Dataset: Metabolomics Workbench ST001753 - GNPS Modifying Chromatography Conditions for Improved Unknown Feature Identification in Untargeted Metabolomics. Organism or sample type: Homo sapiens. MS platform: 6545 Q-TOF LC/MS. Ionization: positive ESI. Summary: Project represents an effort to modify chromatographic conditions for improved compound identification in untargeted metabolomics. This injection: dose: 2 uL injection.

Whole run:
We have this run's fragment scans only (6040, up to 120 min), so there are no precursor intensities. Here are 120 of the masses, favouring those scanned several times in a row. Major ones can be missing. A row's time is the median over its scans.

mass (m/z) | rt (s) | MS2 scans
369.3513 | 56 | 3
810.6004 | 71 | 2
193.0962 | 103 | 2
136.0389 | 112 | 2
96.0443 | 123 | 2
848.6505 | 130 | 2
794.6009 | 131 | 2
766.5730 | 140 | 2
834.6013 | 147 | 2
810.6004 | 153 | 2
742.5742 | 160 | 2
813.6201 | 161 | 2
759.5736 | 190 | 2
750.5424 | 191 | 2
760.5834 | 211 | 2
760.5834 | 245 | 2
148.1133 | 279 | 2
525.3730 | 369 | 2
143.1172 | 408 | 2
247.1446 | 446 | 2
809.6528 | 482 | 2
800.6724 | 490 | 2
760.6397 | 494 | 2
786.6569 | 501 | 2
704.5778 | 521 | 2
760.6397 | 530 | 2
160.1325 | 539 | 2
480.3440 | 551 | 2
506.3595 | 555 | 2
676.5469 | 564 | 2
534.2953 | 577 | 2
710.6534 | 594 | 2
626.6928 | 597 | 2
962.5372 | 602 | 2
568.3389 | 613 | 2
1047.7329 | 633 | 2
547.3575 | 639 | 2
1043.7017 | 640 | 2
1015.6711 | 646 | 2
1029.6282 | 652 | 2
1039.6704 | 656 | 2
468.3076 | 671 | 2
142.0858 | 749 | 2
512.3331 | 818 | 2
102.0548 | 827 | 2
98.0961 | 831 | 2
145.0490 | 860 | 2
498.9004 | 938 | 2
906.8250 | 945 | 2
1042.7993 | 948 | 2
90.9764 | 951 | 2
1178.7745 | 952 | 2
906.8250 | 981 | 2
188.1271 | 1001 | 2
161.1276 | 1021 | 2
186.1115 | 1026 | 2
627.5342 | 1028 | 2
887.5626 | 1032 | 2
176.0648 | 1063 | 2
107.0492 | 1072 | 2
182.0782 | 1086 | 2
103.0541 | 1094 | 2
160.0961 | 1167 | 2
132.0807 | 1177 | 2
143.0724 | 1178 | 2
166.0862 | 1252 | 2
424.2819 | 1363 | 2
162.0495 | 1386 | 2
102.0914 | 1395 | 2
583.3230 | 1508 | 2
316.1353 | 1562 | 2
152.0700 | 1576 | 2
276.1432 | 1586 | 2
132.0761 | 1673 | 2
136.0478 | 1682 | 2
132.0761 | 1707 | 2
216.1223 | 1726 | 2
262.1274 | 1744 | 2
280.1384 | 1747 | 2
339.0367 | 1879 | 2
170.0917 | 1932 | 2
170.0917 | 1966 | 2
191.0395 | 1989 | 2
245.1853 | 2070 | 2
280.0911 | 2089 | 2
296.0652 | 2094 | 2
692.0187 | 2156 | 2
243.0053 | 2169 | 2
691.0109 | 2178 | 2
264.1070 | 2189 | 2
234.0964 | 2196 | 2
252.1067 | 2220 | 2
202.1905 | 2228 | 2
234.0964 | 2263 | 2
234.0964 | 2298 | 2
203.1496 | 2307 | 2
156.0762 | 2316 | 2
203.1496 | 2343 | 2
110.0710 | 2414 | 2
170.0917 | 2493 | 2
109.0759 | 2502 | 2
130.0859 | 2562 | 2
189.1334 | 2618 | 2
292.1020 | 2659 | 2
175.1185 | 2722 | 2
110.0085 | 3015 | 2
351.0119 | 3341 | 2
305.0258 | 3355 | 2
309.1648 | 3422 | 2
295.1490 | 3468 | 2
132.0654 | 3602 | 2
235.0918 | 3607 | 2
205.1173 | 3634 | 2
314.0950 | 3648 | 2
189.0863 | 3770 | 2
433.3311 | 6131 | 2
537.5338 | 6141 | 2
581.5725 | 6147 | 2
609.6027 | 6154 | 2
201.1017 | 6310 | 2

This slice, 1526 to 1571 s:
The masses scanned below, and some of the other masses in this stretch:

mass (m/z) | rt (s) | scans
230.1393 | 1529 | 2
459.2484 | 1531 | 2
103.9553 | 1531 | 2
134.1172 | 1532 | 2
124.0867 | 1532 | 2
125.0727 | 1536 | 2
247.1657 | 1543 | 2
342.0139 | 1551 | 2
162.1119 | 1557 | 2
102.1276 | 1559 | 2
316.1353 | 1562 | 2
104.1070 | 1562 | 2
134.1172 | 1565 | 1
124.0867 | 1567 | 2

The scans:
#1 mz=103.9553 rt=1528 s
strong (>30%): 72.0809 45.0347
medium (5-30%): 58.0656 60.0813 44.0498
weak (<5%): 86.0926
Formula: undetermined. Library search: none.

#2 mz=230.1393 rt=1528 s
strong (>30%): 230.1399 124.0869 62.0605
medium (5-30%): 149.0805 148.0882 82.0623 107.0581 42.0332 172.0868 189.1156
Ion formula C12H16N5+; adduct and structure open. This scan alone may not settle the call.

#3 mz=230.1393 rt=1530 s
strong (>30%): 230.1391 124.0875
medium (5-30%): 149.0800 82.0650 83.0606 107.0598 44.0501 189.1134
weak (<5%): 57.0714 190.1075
Ion formula C12H16N5+; adduct and structure open. Confidence 0.94.
Peak formulas, by exact mass:
- 230.1391 C12H16N5+ precursor
- 190.1075 C9H12N5+
- 189.1134 C10H13N4+
- 124.0875 C6H10N3+
- 107.0598 C6H7N2+
- 83.0606 C4H7N2+
- 82.0650 C5H8N+
- 44.0501 C2H6N+

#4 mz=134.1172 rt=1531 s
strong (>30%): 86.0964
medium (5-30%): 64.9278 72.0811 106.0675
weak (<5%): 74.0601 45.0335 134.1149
Ion C6H16NO2+, likely [M+H]+ of C6H15NO2; structure open. Confidence 0.91.
Peak formulas, by exact mass:
- 86.0964 C5H12N+
- 74.0601 C3H8NO+
- 72.0811 C4H10N+
- 45.0335 C2H5O+

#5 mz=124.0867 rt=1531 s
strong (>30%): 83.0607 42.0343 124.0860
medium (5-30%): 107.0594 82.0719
Ion formula C6H10N3+; adduct and structure open. May be an in-source fragment. Confidence 1.00.
Peak formulas, by exact mass:
- 124.0860 C6H10N3+ precursor
- 107.0594 C6H7N2+
- 83.0607 C4H7N2+
- 42.0343 C2H4N+

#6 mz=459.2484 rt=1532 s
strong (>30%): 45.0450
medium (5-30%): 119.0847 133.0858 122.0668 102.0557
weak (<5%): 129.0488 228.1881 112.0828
Small ions: 119.0847 C9H11+, 102.0557 C4H8NO2+. Formula: undetermined. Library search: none.

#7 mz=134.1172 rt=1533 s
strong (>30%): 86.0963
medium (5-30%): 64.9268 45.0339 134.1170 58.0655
Ion C6H16NO2+, likely [M+H]+ of C6H15NO2; structure open. Confidence 0.92.
Peak formulas, by exact mass:
- 134.1170 C6H16NO2+ precursor
- 86.0963 C5H12N+
- 58.0655 C3H8N+
- 45.0339 C2H5O+

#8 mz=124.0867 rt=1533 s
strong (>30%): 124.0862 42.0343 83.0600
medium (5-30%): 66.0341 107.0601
Ion formula C6H10N3+; adduct and structure open. May be an in-source fragment. Confidence 1.00.
Peak formulas, by exact mass:
- 124.0862 C6H10N3+ precursor
- 107.0601 C6H7N2+
- 83.0600 C4H7N2+
- 66.0341 C4H4N+
- 42.0343 C2H4N+

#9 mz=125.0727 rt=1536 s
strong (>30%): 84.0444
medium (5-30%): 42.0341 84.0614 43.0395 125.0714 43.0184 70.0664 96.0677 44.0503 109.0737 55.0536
Ion formula C6H9N2O+; adduct and structure open. Confidence 0.91.
Peak formulas, by exact mass:
- 125.0714 C6H9N2O+ precursor
- 84.0444 C4H6NO+
- 55.0536 C4H7+
- 44.0503 C2H6N+
- 43.0184 C2H3O+
- 42.0341 C2H4N+

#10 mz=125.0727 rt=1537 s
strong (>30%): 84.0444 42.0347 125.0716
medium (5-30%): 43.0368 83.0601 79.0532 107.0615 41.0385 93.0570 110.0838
Ion formula C6H9N2O+; adduct and structure open. Confidence 0.92.
Peak formulas, by exact mass:
- 125.0716 C6H9N2O+ precursor
- 84.0444 C4H6NO+
- 83.0601 C4H7N2+
- 42.0347 C2H4N+
- 41.0385 C3H5+

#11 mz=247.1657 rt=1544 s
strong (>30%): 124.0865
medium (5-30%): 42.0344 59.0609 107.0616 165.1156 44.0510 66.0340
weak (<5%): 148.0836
Ion formula C12H19N6+; adduct and structure open. Confidence 0.94.
Peak formulas, by exact mass:
- 124.0865 C6H10N3+
- 66.0340 C4H4N+
- 59.0609 C2H7N2+
- 42.0344 C2H4N+

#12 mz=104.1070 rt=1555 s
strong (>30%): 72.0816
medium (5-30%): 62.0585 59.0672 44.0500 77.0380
Ion formula C5H14NO+; adduct and structure open. Confidence 1.00.
Peak formulas, by exact mass:
- 72.0816 C4H10N+
- 44.0500 C2H6N+

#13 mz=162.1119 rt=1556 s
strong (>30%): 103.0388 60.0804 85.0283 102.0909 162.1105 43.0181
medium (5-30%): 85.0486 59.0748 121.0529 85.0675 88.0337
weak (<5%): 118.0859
Ion formula C7H16NO3+; adduct and structure open. Confidence 1.00. Likely class: Organonitrogen compounds.
Peak formulas, by exact mass:
- 162.1105 C7H16NO3+ precursor
- 118.0859 C5H12NO2+
- 103.0388 C4H7O3+
- 102.0909 C5H12NO+
- 85.0283 C4H5O2+
- 60.0804 C3H10N+
- 43.0181 C2H3O+

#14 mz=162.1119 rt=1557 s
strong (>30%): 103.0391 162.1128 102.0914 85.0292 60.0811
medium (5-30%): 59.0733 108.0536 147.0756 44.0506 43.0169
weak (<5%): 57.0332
Ion formula C7H16NO3+; adduct and structure open. Confidence 1.00.
Peak formulas, by exact mass:
- 162.1128 C7H16NO3+ precursor
- 103.0391 C4H7O3+
- 102.0914 C5H12NO+
- 85.0292 C4H5O2+
- 60.0811 C3H10N+
- 57.0332 C3H5O+
- 43.0169 C2H3O+

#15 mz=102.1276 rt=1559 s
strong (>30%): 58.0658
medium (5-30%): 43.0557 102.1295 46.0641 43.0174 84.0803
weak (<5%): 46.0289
Ion C6H16N+, likely [M+H]+ of C6H15N; structure open. Confidence 0.96.
Structure candidates for C6H15N [M+H]+, most likely first:
- Triethylamine, CCN(CC)CC, p=0.10
- Dipropylamine, CCCNCCC, p=0.07
- hexylamine, CCCCCCN, p=0.05
- Diisopropylamine, CC(C)NC(C)C, p=0.04
- other, p=0.74
Peak formulas, by exact mass:
- 58.0658 C3H8N+
- 46.0641 C2H8N+

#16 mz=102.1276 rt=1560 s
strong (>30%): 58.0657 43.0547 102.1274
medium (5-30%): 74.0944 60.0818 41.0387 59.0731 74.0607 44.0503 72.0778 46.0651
Ion C6H16N+, likely [M+H]+ of C6H15N; structure open. Confidence 0.93.
Structure candidates for C6H15N [M+H]+, most likely first:
- hexylamine, CCCCCCN, p=0.15
- Dipropylamine, CCCNCCC, p=0.04
- other, p=0.81
Peak formulas, by exact mass:
- 102.1274 C6H16N+ precursor
- 58.0657 C3H8N+
- 46.0651 C2H8N+
- 44.0503 C2H6N+
- 43.0547 C3H7+
- 41.0387 C3H5+

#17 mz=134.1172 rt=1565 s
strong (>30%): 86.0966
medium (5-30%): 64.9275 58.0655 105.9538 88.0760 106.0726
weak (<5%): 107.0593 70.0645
Ion C6H16NO2+, likely [M+H]+ of C6H15NO2; structure open. Confidence 0.93.
Peak formulas, by exact mass:
- 88.0760 C4H10NO+
- 86.0966 C5H12N+
- 70.0645 C4H8N+
- 58.0655 C3H8N+

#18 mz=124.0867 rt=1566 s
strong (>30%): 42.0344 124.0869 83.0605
Ion formula C6H10N3+; adduct and structure open. Confidence 0.98.
Peak formulas, by exact mass:
- 124.0869 C6H10N3+ precursor
- 83.0605 C4H7N2+
- 42.0344 C2H4N+

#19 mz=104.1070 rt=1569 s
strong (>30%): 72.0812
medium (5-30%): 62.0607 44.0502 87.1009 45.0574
Ion formula C5H14NO+; adduct and structure open. Confidence 1.00.
Peak formulas, by exact mass:
- 72.0812 C4H10N+
- 62.0607 C2H8NO+
- 44.0502 C2H6N+

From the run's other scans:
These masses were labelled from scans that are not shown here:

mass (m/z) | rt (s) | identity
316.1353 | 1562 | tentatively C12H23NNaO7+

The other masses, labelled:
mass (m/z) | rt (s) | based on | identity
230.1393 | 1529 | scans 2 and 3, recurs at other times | probably C12H16N5+ (perhaps background, or a peak's tail)
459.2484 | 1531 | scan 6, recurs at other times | unknown (perhaps background, or a peak's tail)
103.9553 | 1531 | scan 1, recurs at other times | unknown (perhaps background, or a peak's tail)
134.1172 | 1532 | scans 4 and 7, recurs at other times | probably C6H15NO2 [M+H]+ (perhaps background, or a peak's tail)
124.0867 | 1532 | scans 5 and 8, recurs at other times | C6H10N3+ (perhaps background, or a peak's tail)
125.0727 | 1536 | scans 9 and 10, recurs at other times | C6H9N2O+ (perhaps background, or a peak's tail)
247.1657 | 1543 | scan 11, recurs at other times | C12H19N6+ (perhaps background, or a peak's tail)
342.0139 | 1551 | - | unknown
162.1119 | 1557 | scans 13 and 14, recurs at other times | C7H16NO3+ (perhaps background, or a peak's tail)
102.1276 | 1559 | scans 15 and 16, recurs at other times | probably C6H15N [M+H]+ (perhaps background, or a peak's tail)
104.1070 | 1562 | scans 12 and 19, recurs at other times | C5H14NO+ (perhaps background, or a peak's tail)
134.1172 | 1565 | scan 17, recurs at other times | probably C6H15NO2 [M+H]+ (perhaps background, or a peak's tail)
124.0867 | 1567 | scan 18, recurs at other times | C6H10N3+ (perhaps background, or a peak's tail)